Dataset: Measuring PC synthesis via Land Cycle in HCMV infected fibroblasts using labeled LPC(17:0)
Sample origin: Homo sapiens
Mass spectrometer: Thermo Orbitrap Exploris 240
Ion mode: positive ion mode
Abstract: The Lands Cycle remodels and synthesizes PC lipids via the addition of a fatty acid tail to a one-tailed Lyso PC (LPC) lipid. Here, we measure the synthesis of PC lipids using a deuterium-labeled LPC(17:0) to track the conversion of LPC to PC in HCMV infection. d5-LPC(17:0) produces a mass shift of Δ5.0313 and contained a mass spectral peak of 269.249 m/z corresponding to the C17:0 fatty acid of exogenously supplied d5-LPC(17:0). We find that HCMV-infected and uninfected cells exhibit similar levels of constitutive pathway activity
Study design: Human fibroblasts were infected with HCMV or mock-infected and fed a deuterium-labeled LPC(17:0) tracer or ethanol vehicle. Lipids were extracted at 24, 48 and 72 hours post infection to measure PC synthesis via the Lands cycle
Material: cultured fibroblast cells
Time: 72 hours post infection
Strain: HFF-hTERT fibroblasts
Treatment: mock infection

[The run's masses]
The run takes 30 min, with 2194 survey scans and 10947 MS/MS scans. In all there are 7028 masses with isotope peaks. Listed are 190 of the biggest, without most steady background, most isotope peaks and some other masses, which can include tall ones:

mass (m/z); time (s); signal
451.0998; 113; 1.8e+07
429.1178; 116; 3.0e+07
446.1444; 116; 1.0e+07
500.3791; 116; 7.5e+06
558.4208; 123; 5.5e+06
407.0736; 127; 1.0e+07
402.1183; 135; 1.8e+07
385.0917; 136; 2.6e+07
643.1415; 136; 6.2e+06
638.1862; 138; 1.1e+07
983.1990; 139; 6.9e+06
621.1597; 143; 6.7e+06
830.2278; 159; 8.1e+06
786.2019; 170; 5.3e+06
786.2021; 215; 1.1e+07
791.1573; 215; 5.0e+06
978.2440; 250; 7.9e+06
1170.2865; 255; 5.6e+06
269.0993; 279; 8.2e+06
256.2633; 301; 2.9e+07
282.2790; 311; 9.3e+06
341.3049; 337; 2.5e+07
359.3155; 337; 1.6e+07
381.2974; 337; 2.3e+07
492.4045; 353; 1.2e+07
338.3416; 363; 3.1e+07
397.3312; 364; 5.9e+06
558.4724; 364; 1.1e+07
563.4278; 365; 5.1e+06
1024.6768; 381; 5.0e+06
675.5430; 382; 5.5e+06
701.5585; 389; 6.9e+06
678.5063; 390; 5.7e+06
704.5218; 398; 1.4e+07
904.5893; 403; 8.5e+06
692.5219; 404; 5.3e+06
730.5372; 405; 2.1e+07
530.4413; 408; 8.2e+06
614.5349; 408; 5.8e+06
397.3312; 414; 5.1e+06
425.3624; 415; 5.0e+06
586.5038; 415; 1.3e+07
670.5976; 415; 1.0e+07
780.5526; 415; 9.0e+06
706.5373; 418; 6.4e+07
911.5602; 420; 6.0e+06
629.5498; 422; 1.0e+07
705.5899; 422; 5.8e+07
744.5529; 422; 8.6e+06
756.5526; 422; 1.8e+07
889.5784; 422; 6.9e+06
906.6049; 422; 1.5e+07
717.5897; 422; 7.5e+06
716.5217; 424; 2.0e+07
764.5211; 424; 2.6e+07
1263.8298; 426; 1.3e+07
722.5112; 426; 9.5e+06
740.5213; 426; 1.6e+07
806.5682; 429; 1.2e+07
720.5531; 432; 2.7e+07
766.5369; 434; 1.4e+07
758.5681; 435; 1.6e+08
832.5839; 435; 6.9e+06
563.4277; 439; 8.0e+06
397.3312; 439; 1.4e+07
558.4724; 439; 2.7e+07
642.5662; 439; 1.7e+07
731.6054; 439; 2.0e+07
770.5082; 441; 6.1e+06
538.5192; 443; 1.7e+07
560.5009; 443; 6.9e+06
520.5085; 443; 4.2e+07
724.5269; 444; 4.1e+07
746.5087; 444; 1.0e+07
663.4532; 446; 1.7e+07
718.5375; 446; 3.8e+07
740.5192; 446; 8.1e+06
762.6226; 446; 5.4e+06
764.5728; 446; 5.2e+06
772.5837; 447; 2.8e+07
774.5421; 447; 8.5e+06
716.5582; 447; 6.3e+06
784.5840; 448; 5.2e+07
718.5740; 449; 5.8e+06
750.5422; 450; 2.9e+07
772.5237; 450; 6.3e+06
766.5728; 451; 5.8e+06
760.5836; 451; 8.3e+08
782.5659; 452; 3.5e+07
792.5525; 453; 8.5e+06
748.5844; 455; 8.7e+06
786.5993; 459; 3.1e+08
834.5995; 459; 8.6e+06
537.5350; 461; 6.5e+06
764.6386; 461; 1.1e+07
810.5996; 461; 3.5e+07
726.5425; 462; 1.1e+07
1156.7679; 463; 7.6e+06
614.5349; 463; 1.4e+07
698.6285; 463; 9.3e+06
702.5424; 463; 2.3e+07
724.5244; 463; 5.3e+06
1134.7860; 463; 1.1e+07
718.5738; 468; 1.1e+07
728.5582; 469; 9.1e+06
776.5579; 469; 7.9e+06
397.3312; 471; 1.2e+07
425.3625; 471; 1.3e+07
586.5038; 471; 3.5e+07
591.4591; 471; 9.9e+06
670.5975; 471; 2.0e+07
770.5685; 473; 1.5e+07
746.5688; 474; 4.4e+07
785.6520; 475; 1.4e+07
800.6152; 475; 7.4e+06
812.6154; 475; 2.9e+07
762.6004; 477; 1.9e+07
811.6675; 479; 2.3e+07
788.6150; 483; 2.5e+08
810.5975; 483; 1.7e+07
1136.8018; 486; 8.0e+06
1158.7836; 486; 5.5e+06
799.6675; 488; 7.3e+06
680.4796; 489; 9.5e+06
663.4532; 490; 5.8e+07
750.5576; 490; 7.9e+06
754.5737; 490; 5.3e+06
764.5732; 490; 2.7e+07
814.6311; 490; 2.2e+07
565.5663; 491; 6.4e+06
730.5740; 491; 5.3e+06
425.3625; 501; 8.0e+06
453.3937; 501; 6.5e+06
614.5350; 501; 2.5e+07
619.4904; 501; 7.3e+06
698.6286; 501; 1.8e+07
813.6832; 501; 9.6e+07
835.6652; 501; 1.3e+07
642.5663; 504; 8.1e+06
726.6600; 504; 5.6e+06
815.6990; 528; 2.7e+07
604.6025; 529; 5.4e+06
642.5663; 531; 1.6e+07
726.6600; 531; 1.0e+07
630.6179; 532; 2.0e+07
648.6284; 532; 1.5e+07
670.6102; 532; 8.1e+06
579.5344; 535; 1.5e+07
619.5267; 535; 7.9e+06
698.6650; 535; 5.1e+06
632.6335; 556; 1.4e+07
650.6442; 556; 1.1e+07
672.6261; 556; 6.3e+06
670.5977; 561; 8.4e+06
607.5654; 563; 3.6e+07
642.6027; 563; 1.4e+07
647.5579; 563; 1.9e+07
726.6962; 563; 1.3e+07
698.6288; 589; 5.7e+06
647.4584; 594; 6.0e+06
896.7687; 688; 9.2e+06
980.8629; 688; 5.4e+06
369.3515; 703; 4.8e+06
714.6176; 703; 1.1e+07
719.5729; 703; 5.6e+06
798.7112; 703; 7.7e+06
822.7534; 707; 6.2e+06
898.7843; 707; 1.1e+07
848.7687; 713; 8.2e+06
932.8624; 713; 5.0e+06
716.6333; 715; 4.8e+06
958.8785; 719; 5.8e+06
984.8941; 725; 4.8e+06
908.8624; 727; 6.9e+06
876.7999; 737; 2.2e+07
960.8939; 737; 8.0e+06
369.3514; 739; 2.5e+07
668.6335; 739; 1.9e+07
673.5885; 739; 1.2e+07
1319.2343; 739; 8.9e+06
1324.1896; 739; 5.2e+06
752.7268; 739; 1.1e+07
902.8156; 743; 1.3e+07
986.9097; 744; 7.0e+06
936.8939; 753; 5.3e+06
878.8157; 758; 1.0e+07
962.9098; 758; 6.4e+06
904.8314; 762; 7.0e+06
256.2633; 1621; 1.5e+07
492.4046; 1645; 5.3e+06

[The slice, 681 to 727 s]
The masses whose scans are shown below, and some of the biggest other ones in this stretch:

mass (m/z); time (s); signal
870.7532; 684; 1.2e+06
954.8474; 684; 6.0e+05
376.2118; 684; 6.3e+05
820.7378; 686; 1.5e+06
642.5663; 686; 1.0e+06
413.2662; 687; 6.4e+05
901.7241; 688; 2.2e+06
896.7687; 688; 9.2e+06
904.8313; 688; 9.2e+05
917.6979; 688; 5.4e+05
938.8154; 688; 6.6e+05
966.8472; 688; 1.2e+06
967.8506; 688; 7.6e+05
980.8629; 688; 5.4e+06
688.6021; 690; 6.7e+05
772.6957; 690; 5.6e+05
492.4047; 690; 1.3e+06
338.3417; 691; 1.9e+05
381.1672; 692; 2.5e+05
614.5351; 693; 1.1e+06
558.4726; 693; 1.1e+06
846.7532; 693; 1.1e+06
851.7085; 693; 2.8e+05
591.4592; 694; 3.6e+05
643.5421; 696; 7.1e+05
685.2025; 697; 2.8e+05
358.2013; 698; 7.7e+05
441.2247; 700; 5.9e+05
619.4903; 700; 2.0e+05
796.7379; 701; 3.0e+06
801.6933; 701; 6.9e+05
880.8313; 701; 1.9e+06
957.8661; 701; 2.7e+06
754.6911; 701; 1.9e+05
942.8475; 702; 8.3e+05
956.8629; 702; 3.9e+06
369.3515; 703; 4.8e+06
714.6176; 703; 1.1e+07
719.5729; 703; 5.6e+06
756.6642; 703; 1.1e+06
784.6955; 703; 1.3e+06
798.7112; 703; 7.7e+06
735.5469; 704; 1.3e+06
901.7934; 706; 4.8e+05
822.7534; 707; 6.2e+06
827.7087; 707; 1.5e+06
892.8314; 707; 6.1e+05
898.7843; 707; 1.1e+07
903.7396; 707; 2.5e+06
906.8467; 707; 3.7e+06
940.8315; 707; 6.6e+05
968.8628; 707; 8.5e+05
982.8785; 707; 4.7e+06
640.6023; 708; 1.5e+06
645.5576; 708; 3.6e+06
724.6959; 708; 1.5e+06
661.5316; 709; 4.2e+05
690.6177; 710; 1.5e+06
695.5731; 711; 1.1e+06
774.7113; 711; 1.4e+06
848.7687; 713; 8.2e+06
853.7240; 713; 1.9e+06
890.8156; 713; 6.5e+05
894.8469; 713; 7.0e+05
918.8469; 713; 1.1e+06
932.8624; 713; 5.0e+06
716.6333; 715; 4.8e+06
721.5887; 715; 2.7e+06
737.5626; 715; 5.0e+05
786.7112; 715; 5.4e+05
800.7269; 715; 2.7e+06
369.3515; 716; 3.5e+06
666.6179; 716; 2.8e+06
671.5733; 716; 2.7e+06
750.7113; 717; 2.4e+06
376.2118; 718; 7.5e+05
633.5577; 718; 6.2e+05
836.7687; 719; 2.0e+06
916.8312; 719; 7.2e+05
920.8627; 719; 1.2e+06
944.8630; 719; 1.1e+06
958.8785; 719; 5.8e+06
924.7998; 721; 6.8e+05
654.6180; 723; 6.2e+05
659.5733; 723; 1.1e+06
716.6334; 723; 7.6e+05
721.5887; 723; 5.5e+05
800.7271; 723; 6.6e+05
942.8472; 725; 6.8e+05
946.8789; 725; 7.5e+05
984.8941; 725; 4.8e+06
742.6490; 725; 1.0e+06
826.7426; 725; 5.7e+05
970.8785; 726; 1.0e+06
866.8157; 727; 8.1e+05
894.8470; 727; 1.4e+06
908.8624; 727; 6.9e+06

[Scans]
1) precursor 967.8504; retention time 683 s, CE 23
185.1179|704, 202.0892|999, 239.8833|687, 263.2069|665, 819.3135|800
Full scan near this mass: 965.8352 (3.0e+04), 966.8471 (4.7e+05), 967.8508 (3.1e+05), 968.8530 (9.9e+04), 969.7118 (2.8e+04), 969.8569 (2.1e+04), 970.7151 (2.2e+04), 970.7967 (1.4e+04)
Best ion formula, uncertain: C62H112NO6+. What was isolated is the M+1 isotope of that ion.

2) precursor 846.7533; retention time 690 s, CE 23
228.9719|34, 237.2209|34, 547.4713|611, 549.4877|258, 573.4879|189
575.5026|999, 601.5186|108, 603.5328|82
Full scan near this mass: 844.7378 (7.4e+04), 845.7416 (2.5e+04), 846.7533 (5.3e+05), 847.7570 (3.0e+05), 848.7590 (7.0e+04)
triacylglycerol; TG 50:3; C53H96O6; [M+NH4]+.
Peaks:
- m/z 547.4713 C35H63O4+
- m/z 549.4877 C35H65O4+
- m/z 573.4879 C37H65O4+
- m/z 575.5026 C37H67O4+
- m/z 601.5186 C39H69O4+
- m/z 603.5328 C39H71O4+

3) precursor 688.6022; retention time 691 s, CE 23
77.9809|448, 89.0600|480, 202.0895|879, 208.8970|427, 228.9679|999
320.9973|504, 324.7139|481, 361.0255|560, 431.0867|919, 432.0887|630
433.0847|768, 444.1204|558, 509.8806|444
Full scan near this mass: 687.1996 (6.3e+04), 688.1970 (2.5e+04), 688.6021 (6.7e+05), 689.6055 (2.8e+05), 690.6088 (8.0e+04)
Best ion formula, uncertain: C47H78NO2+. This ion alone may not settle the call. Much of the strong signal is not assigned to this ion.

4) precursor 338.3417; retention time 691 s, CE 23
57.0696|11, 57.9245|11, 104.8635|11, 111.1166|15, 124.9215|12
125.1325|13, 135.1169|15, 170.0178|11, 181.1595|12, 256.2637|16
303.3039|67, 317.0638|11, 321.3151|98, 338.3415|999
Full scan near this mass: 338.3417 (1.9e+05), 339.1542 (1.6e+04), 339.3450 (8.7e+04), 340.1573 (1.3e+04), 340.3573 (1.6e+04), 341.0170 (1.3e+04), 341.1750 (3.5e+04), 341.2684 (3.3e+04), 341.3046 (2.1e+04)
C22H44NO+; most likely C22H43NO as [M+H]+. No structure assigned.
Peaks:
- m/z 57.0696 C4H9+
- m/z 111.1166 C8H15+
- m/z 125.1325 C9H17+
- m/z 135.1169 C10H15+
- m/z 181.1595 C12H21O+
- m/z 256.2637 C16H34NO+ (loss of C6H10)
- m/z 303.3039 C22H39+ (loss of H2O + NH3)
- m/z 321.3151 C22H41O+ (loss of NH3)
- m/z 338.3415 C22H44NO+ precursor

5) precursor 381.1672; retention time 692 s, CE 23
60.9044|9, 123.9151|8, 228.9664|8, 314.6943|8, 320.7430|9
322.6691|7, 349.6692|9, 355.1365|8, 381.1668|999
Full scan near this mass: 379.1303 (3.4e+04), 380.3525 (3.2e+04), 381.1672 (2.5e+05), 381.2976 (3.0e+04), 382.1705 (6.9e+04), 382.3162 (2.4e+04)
Best ion formula, uncertain: C21H26NaO5+. This scan alone may not settle the call.

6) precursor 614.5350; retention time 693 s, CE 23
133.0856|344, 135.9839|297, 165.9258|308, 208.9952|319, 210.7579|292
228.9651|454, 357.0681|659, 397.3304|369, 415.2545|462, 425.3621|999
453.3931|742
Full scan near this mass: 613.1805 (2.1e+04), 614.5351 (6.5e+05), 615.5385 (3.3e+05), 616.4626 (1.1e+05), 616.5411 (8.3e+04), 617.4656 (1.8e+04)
C36H72NO6+; most likely C36H68O6 as [M+NH4]+. No structure assigned.

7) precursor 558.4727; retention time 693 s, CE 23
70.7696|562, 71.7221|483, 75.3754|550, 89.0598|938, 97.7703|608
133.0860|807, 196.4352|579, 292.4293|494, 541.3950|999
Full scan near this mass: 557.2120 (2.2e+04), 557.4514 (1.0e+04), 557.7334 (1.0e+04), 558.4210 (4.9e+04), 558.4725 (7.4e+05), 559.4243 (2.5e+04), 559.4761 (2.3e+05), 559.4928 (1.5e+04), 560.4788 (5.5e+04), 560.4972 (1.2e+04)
The ion is C32H64NO6+. This scan alone may not settle the call. Much of the strong signal is not assigned to this ion.

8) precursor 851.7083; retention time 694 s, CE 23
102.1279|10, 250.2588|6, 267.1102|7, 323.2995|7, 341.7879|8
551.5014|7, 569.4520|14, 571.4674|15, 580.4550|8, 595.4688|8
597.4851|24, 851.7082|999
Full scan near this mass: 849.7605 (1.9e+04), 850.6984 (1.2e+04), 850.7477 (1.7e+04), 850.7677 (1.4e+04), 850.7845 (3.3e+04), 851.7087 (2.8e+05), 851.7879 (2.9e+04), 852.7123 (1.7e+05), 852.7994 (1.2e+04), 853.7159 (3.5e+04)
Elutes with scan 2, and the two masses fit one molecule, C53H96O6, as [M+NH4]+ there and [M+Na]+ here. That would make the ion C53H96NaO6+.

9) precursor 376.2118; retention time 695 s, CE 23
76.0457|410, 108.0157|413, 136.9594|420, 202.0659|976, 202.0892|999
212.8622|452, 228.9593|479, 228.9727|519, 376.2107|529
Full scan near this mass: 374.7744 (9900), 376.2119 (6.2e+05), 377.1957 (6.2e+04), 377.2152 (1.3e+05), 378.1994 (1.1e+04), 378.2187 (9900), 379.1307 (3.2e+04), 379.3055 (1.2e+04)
Best ion formula, uncertain: C21H30NO5+. This scan alone may not settle the call. Much of the strong signal is not assigned to this ion.

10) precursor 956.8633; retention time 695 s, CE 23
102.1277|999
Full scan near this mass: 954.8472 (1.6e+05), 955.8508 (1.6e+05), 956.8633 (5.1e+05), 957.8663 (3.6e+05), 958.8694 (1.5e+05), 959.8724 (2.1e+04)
Best ion formula, uncertain: C61H114NO6+. Likely class: Glycerolipids.

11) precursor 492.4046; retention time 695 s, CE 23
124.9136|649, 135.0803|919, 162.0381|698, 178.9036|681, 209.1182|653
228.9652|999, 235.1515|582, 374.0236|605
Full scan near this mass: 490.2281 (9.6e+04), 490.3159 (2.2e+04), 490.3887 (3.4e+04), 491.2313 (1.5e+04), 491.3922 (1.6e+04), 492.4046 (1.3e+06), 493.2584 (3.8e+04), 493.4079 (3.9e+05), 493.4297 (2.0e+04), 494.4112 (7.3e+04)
Best ion formula, uncertain: C30H54NO4+. This scan alone may not settle the call. Much of the strong signal is not assigned to this ion.

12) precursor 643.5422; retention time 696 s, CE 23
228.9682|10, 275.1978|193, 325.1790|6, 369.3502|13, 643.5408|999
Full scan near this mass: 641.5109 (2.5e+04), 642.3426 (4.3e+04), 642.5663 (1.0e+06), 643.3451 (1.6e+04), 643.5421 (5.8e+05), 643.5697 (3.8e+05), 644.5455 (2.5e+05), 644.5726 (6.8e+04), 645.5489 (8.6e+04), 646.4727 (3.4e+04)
Likely the lipid CE 16:2 (C43H72O2, [M+Na]+).
Peaks:
- m/z 275.1978 C16H28NaO2+
- m/z 643.5408 C43H72NaO2+ precursor

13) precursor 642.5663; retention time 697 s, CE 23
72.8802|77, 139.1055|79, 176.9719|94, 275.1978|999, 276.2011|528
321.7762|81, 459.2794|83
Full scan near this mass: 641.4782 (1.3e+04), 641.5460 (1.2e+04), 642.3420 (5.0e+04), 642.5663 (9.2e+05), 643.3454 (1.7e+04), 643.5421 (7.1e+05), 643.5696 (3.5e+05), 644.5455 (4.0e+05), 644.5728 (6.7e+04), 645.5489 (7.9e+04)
The ion is C38H76NO6+. This scan alone may not settle the call. Much of the strong signal is not assigned to this ion.

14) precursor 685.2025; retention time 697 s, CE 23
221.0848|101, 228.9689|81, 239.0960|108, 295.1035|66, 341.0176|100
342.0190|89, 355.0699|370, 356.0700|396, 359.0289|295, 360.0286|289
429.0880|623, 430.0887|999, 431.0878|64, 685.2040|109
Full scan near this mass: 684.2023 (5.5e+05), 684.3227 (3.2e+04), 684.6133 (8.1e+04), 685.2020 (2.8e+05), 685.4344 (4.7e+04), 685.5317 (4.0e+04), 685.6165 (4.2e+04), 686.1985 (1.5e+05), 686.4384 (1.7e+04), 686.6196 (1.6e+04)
Likely siloxane background ion.

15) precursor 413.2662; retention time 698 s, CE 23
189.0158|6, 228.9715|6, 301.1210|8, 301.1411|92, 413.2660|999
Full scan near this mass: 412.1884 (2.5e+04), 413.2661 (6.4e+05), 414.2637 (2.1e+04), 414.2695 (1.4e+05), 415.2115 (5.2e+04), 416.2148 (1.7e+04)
Tentatively Diisooctyl phthalate, CC(C)CCCCCOC(=O)c1ccccc1C(=O)OCCCCCC(C)C or a related isomer (C24H38O4, [M+Na]+). Likely class: Benzene and substituted derivatives.
Peaks:
- m/z 189.0158 C8H6NaO4+
- m/z 301.1411 C16H22NaO4+
- m/z 413.2660 C24H38NaO4+ precursor

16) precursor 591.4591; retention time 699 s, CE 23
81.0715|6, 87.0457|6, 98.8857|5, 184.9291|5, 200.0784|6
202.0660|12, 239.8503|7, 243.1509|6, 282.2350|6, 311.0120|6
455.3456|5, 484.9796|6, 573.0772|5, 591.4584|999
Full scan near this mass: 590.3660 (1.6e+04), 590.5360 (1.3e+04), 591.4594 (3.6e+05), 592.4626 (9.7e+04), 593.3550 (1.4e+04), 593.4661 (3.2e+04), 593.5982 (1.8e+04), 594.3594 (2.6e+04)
Best ion formula, uncertain: C34H64NaO6+. This scan alone may not settle the call.

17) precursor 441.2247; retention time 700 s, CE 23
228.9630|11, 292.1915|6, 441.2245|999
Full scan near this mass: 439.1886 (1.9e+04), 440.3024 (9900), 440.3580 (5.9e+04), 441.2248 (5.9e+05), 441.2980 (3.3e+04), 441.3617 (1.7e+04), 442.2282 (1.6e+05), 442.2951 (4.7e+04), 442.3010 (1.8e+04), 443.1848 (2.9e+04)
Best ion formula, uncertain: C24H34NaO6+. This ion alone may not settle the call.

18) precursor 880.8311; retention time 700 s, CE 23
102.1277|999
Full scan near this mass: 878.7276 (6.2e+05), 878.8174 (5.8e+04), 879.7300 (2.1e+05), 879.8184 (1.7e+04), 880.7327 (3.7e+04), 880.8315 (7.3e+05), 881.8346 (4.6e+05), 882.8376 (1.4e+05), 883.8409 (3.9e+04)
Best ion formula, uncertain: C55H110NO6+.

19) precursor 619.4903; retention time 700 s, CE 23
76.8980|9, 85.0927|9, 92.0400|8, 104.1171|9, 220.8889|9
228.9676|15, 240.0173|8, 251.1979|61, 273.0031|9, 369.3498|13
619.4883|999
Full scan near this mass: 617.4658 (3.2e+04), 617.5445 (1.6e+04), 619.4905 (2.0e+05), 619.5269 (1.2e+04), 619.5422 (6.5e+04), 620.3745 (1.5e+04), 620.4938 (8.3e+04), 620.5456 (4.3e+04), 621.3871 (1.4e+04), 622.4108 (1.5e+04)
Best ion formula, uncertain: C36H68NaO6+.

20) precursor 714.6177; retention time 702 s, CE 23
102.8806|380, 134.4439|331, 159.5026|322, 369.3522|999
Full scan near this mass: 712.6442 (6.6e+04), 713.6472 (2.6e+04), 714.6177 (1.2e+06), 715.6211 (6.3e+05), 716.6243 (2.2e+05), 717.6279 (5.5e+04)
Best ion formula, uncertain: C49H80NO2+. This ion alone may not settle the call. Much of the strong signal is not assigned to this ion.

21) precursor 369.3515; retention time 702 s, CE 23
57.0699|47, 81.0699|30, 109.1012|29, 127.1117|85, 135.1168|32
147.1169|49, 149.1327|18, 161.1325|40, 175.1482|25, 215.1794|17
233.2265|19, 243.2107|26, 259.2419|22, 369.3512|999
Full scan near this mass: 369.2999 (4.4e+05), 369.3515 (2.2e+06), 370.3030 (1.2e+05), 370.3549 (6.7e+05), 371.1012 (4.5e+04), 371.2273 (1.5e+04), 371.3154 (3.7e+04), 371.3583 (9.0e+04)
The ion is C27H45+.
Peaks:
- m/z 57.0699 C4H9+
- m/z 81.0699 C6H9+
- m/z 109.1012 C8H13+
- m/z 135.1168 C10H15+
- m/z 147.1169 C11H15+
- m/z 149.1327 C11H17+
- m/z 161.1325 C12H17+
- m/z 175.1482 C13H19+
- m/z 215.1794 C16H23+
- m/z 233.2265 C17H29+
- m/z 243.2107 C18H27+
- m/z 259.2419 C19H31+
- m/z 369.3512 C27H45+ precursor

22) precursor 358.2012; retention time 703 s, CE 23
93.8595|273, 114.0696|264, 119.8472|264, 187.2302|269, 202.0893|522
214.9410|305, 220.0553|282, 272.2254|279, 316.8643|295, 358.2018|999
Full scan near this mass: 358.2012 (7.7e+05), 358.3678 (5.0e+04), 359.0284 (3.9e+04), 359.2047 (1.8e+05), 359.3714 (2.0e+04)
Best ion formula, uncertain: C21H28NO4+. This scan alone may not settle the call.

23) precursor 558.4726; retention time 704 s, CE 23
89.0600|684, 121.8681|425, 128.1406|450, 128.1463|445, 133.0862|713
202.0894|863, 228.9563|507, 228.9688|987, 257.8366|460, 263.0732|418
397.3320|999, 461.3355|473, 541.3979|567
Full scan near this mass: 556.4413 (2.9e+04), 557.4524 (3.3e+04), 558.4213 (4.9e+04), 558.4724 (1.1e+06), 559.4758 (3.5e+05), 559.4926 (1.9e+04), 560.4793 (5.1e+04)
C32H64NO6+; most likely C32H60O6 as [M+NH4]+. No structure assigned. Much of the strong signal is not assigned to this ion.

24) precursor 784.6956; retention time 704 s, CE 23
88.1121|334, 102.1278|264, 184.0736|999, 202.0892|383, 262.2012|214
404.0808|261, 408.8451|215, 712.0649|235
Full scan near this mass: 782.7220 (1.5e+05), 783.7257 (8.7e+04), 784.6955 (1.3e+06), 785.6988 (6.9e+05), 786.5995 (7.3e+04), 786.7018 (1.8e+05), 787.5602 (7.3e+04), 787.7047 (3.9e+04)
Unassigned.

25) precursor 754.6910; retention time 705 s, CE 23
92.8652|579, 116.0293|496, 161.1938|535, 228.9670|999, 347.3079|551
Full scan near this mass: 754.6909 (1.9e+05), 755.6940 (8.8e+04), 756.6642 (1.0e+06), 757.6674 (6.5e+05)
Best ion formula, uncertain: C46H92NO6+. Much of the strong signal is not assigned to this ion.

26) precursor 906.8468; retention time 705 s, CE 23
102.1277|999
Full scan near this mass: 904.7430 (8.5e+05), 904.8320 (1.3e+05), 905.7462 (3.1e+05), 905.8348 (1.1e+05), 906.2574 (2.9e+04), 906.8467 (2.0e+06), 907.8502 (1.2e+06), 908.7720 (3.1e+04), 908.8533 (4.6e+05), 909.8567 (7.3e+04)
Best ion formula, uncertain: C57H112NO6+. Likely class: Glycerolipids.

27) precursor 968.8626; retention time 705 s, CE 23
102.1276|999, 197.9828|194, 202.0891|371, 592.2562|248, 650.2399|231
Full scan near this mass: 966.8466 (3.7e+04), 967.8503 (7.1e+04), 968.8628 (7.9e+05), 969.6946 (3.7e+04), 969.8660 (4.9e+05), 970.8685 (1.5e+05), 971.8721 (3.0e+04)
Best ion formula, uncertain: C62H114NO6+.

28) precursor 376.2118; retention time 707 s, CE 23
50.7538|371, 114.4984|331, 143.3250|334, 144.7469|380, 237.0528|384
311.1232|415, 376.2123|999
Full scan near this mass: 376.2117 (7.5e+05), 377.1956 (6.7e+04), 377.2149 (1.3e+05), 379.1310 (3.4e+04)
Best ion formula, uncertain: C21H30NO5+. This scan alone may not settle the call. Much of the strong signal is not assigned to this ion.

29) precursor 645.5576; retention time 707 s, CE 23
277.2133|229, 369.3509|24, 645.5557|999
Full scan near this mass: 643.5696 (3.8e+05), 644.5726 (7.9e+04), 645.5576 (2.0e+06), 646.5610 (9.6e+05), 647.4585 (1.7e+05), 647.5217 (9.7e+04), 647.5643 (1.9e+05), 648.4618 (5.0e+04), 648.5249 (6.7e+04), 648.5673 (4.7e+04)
Tentatively the lipid CE 16:1 (C43H74O2, [M+Na]+). This ion alone may not settle the call.
Peaks:
- m/z 277.2133 C16H30NaO2+
- m/z 369.3509 C27H45+
- m/z 645.5557 C43H74NaO2+ precursor

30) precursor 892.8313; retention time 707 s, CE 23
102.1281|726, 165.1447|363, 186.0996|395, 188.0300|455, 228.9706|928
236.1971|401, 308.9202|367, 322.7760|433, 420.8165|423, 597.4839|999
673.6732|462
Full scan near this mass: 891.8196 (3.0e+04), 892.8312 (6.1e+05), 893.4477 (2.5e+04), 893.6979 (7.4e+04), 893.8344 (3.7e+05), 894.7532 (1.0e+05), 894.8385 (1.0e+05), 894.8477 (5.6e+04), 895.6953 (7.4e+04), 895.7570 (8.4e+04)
Best ion formula, uncertain: C56H110NO6+. Much of the strong signal is not assigned to this ion.

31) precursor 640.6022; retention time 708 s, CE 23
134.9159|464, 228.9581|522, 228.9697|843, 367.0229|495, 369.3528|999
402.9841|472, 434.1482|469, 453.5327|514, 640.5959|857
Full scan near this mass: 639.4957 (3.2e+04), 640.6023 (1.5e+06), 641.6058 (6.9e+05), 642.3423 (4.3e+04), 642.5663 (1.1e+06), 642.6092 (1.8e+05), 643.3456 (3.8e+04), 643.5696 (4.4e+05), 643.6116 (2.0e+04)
Appears at about the same time as scan 29, and the two masses fit one molecule, C43H74O2, as [M+Na]+ there and [M+NH4]+ here. Level 3: CE 16:1 | C43H74O2 | [M+NH4]+.

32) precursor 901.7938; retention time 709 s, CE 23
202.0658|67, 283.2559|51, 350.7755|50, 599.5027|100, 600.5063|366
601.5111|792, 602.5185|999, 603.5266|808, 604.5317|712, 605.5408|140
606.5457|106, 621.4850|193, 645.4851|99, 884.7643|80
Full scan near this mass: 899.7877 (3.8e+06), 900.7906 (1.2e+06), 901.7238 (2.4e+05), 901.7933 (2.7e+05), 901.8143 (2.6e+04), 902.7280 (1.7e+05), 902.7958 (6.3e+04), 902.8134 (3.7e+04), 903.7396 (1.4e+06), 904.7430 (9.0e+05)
Best ion formula, uncertain: C56H105N2O6+. This ion alone may not settle the call. The spectrum may be mixed.

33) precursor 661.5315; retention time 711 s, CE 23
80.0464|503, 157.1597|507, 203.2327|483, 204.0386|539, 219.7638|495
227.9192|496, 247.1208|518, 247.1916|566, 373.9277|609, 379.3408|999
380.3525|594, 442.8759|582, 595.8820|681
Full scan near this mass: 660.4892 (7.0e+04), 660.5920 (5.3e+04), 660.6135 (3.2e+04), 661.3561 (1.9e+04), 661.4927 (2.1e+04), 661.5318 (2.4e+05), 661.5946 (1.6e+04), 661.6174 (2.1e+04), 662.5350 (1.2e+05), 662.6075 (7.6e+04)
Appears at about the same time as scan 31, and the two masses fit one molecule, C43H74O2, as [M+NH4]+ there and [M+K]+ here. So this ion is probably C43H74KO2+.

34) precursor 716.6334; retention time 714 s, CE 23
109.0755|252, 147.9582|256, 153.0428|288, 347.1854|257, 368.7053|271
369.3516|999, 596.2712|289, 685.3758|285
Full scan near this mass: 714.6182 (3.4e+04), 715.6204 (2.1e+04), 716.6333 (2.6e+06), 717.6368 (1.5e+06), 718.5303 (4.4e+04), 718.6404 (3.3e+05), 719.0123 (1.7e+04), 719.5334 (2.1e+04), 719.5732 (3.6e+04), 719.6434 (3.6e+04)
Level 3: CE 22:5 | C49H78O2 | [M+NH4]+.
Peaks:
- m/z 369.3516 C27H45+

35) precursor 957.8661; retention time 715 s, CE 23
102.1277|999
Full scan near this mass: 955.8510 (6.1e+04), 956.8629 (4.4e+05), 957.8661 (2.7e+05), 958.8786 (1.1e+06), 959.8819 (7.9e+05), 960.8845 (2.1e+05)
The ion is C61H114NO6+. Likely class: Glycerolipids. What was isolated is the M+1 isotope of that ion.

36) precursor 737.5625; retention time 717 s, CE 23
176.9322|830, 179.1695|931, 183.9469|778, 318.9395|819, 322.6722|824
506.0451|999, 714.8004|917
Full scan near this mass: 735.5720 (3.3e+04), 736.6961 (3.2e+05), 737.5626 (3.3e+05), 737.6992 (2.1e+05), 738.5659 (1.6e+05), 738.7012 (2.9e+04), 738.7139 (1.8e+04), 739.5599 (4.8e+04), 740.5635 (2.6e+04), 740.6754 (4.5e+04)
Comes out with scan 34, and together they fit one molecule, C49H78O2, as [M+NH4]+ there and [M+K]+ here. That would make the ion C49H78KO2+.

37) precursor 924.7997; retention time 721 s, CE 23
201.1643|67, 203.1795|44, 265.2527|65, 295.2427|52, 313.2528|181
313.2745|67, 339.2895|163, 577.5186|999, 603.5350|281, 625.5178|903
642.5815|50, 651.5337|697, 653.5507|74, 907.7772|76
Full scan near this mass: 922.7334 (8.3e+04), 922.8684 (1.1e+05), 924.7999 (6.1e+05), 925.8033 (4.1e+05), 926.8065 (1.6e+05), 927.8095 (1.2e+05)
[M+NH4]+ of TG 56:6, C59H102O6 (rule-based lipid annotation).
Peaks:
- m/z 201.1643 C15H21+
- m/z 203.1795 C15H23+
- m/z 265.2527 C18H33O+
- m/z 295.2427 C22H31+
- m/z 313.2528 C22H33O+
- m/z 313.2745 C19H37O3+
- m/z 339.2895 C21H39O3+
- m/z 577.5186 C37H69O4+
- m/z 603.5350 C39H71O4+
- m/z 625.5178 C41H69O4+
- m/z 642.5815 C42H76NO3+
- m/z 651.5337 C43H71O4+
- m/z 653.5507 C43H73O4+
- m/z 907.7772 C59H103O6+ (loss of NH3)

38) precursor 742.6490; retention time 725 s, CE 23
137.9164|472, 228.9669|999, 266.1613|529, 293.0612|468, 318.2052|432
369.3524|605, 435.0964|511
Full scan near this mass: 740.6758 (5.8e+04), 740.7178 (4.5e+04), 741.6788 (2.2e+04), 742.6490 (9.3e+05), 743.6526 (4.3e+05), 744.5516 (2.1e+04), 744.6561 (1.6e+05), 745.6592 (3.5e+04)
Level 3: CE 24:6 | C51H80O2 | [M+NH4]+.
Peaks:
- m/z 369.3524 C27H45+

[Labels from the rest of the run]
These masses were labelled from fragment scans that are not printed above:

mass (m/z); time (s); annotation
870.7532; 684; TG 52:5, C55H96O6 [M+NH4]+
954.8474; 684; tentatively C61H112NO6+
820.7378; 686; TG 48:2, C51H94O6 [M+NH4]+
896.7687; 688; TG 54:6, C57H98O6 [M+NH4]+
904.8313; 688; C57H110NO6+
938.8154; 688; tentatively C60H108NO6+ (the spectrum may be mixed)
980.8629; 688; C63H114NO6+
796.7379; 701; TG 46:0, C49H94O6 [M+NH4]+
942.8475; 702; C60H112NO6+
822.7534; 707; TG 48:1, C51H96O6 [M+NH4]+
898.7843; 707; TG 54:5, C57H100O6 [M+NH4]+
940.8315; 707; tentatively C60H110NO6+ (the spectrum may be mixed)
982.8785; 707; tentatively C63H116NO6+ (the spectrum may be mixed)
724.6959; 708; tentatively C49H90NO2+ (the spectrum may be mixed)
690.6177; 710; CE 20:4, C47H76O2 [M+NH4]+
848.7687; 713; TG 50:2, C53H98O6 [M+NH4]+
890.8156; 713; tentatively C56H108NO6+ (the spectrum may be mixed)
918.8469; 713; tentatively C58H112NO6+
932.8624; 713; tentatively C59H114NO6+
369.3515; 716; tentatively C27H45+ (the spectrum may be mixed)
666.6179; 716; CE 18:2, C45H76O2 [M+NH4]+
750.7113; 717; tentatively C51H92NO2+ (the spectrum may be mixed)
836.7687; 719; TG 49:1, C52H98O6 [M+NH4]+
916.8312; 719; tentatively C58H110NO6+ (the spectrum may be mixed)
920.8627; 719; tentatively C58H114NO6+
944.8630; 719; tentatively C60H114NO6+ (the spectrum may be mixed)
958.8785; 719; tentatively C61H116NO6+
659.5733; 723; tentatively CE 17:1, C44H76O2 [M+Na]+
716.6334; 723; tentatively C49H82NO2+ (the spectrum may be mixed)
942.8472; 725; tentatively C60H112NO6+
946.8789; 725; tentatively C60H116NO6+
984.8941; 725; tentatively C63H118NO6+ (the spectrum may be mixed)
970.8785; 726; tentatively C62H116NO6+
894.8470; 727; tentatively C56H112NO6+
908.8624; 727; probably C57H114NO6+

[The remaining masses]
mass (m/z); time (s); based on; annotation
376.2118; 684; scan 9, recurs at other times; tentatively C21H30NO5+ (the spectrum may be mixed) (perhaps background, or a peak's tail)
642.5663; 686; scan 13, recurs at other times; probably C38H76NO6+ (the spectrum may be mixed) (perhaps background, or a peak's tail)
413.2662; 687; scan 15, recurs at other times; tentatively Diisooctyl phthalate or an isomer, C24H38O4 [M+Na]+, usually a lab contaminant (perhaps background, or a peak's tail)
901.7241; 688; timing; probably [M+Na]+ of the molecule that gives 896.7687 (TG 54:6)
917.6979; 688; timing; probably [M+K]+ of the molecule that gives 896.7687 (TG 54:6)
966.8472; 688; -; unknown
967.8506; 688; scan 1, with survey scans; probably an isotope peak of 966.8472
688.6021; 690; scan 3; tentatively C47H78NO2+ (the spectrum may be mixed)
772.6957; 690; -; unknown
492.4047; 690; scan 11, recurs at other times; tentatively C30H54NO4+ (the spectrum may be mixed) (perhaps background, or a peak's tail)
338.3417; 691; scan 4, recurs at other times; probably C22H43NO [M+H]+ (perhaps background, or a peak's tail)
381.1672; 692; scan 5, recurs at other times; tentatively C21H26NaO5+ (perhaps background, or a peak's tail)
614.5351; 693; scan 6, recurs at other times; probably C36H68O6 [M+NH4]+ (perhaps background, or a peak's tail)
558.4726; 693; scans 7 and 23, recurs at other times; probably C32H60O6 [M+NH4]+ (the spectrum may be mixed) (perhaps background, or a peak's tail)
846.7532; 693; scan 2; TG 50:3, C53H96O6 [M+NH4]+
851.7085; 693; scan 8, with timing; probably [M+Na]+ of the molecule that gives 846.7532 (TG 50:3)
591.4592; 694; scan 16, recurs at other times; tentatively C34H64NaO6+ (perhaps background, or a peak's tail)
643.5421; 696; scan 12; likely CE 16:2, C43H72O2 [M+Na]+
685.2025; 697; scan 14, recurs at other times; probably a siloxane background ion (perhaps background, or a peak's tail)
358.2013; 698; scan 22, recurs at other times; tentatively C21H28NO4+ (perhaps background, or a peak's tail)
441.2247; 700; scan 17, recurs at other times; tentatively C24H34NaO6+ (perhaps background, or a peak's tail)
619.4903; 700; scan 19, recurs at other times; tentatively C36H68NaO6+ (perhaps background, or a peak's tail)
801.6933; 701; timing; probably [M+Na]+ of the molecule that gives 796.7379 (TG 46:0)
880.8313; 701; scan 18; tentatively C55H110NO6+
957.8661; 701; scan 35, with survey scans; probably an isotope peak of 956.8629
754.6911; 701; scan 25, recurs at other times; tentatively C46H92NO6+ (the spectrum may be mixed) (perhaps background, or a peak's tail)
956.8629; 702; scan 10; tentatively C61H114NO6+
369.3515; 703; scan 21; C27H45+
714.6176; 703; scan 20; tentatively C49H80NO2+ (the spectrum may be mixed), which with 719.5729 and 735.5469 fits [M+NH4]+ of C49H76O2
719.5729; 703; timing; probably [M+Na]+ of the molecule that gives 714.6176 (tentatively C49H76O2)
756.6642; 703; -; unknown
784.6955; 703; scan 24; unknown
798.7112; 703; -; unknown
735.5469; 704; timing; probably [M+K]+ of the molecule that gives 714.6176 (tentatively C49H76O2)
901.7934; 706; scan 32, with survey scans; probably an isotope peak of 898.7843, and not the ion that its scan alone suggests
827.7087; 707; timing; probably [M+Na]+ of the molecule that gives 822.7534 (TG 48:1)
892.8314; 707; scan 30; tentatively C56H110NO6+ (the spectrum may be mixed)
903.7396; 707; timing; probably [M+Na]+ of the molecule that gives 898.7843 (TG 54:5)
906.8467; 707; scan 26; tentatively C57H112NO6+
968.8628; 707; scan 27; tentatively C62H114NO6+
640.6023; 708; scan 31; CE 16:1, C43H74O2 [M+NH4]+
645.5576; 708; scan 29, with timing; probably [M+Na]+ of the molecule that gives 640.6023 (CE 16:1)
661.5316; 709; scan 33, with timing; probably [M+K]+ of the molecule that gives 640.6023 (CE 16:1)
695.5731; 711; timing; probably [M+Na]+ of the molecule that gives 690.6177 (CE 20:4)
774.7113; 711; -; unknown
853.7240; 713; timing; probably [M+Na]+ of the molecule that gives 848.7687 (TG 50:2)
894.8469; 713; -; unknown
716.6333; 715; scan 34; CE 22:5, C49H78O2 [M+NH4]+
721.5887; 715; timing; probably [M+Na]+ of the molecule that gives 716.6333 (CE 22:5)
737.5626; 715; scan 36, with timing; probably [M+K]+ of the molecule that gives 716.6333 (CE 22:5)
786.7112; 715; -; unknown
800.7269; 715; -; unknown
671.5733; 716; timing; probably [M+Na]+ of the molecule that gives 666.6179 (CE 18:2)
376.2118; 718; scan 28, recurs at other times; tentatively C21H30NO5+ (the spectrum may be mixed) (perhaps background, or a peak's tail)
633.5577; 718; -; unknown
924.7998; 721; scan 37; TG 56:6, C59H102O6 [M+NH4]+
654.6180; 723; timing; probably [M+NH4]+ of the molecule that gives 659.5733 (tentatively CE 17:1)
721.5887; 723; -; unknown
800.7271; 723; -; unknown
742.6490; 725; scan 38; CE 24:6, C51H80O2 [M+NH4]+
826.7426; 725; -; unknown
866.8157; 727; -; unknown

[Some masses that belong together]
- At 688 s, 3 masses probably come from one molecule, TG 54:6 (C57H98O6): 896.7687 [M+NH4]+, 901.7241 [M+Na]+ and 917.6979 [M+K]+.
- At 693 s, 2 masses probably come from one molecule, TG 50:3 (C53H96O6): 846.7532 [M+NH4]+ and 851.7085 [M+Na]+.
- At 701 s, 2 masses probably come from one molecule, TG 46:0 (C49H94O6): 796.7379 [M+NH4]+ and 801.6933 [M+Na]+.
- At 703 s, 3 masses probably come from one molecule, C49H76O2: 714.6176 [M+NH4]+, 719.5729 [M+Na]+ and 735.5469 [M+K]+.
- At 707 s, 2 masses probably come from one molecule, TG 54:5 (C57H100O6): 898.7843 [M+NH4]+ and 903.7396 [M+Na]+.
- At 707 s, 2 masses probably come from one molecule, TG 48:1 (C51H96O6): 822.7534 [M+NH4]+ and 827.7087 [M+Na]+.
- At 708 s, 3 masses probably come from one molecule, CE 16:1 (C43H74O2): 640.6023 [M+NH4]+, 645.5576 [M+Na]+ and 661.5316 [M+K]+.
- At 710 s, 2 masses probably come from one molecule, CE 20:4 (C47H76O2): 690.6177 [M+NH4]+ and 695.5731 [M+Na]+.
- At 713 s, 2 masses probably come from one molecule, TG 50:2 (C53H98O6): 848.7687 [M+NH4]+ and 853.7240 [M+Na]+.
- At 715 s, 3 masses probably come from one molecule, CE 22:5 (C49H78O2): 716.6333 [M+NH4]+, 721.5887 [M+Na]+ and 737.5626 [M+K]+.
- At 716 s, 2 masses probably come from one molecule, CE 18:2 (C45H76O2): 666.6179 [M+NH4]+ and 671.5733 [M+Na]+.
- At 723 s, 2 masses probably come from one molecule, tentatively CE 17:1 (C44H76O2): 659.5733 [M+Na]+ and 654.6180 [M+NH4]+.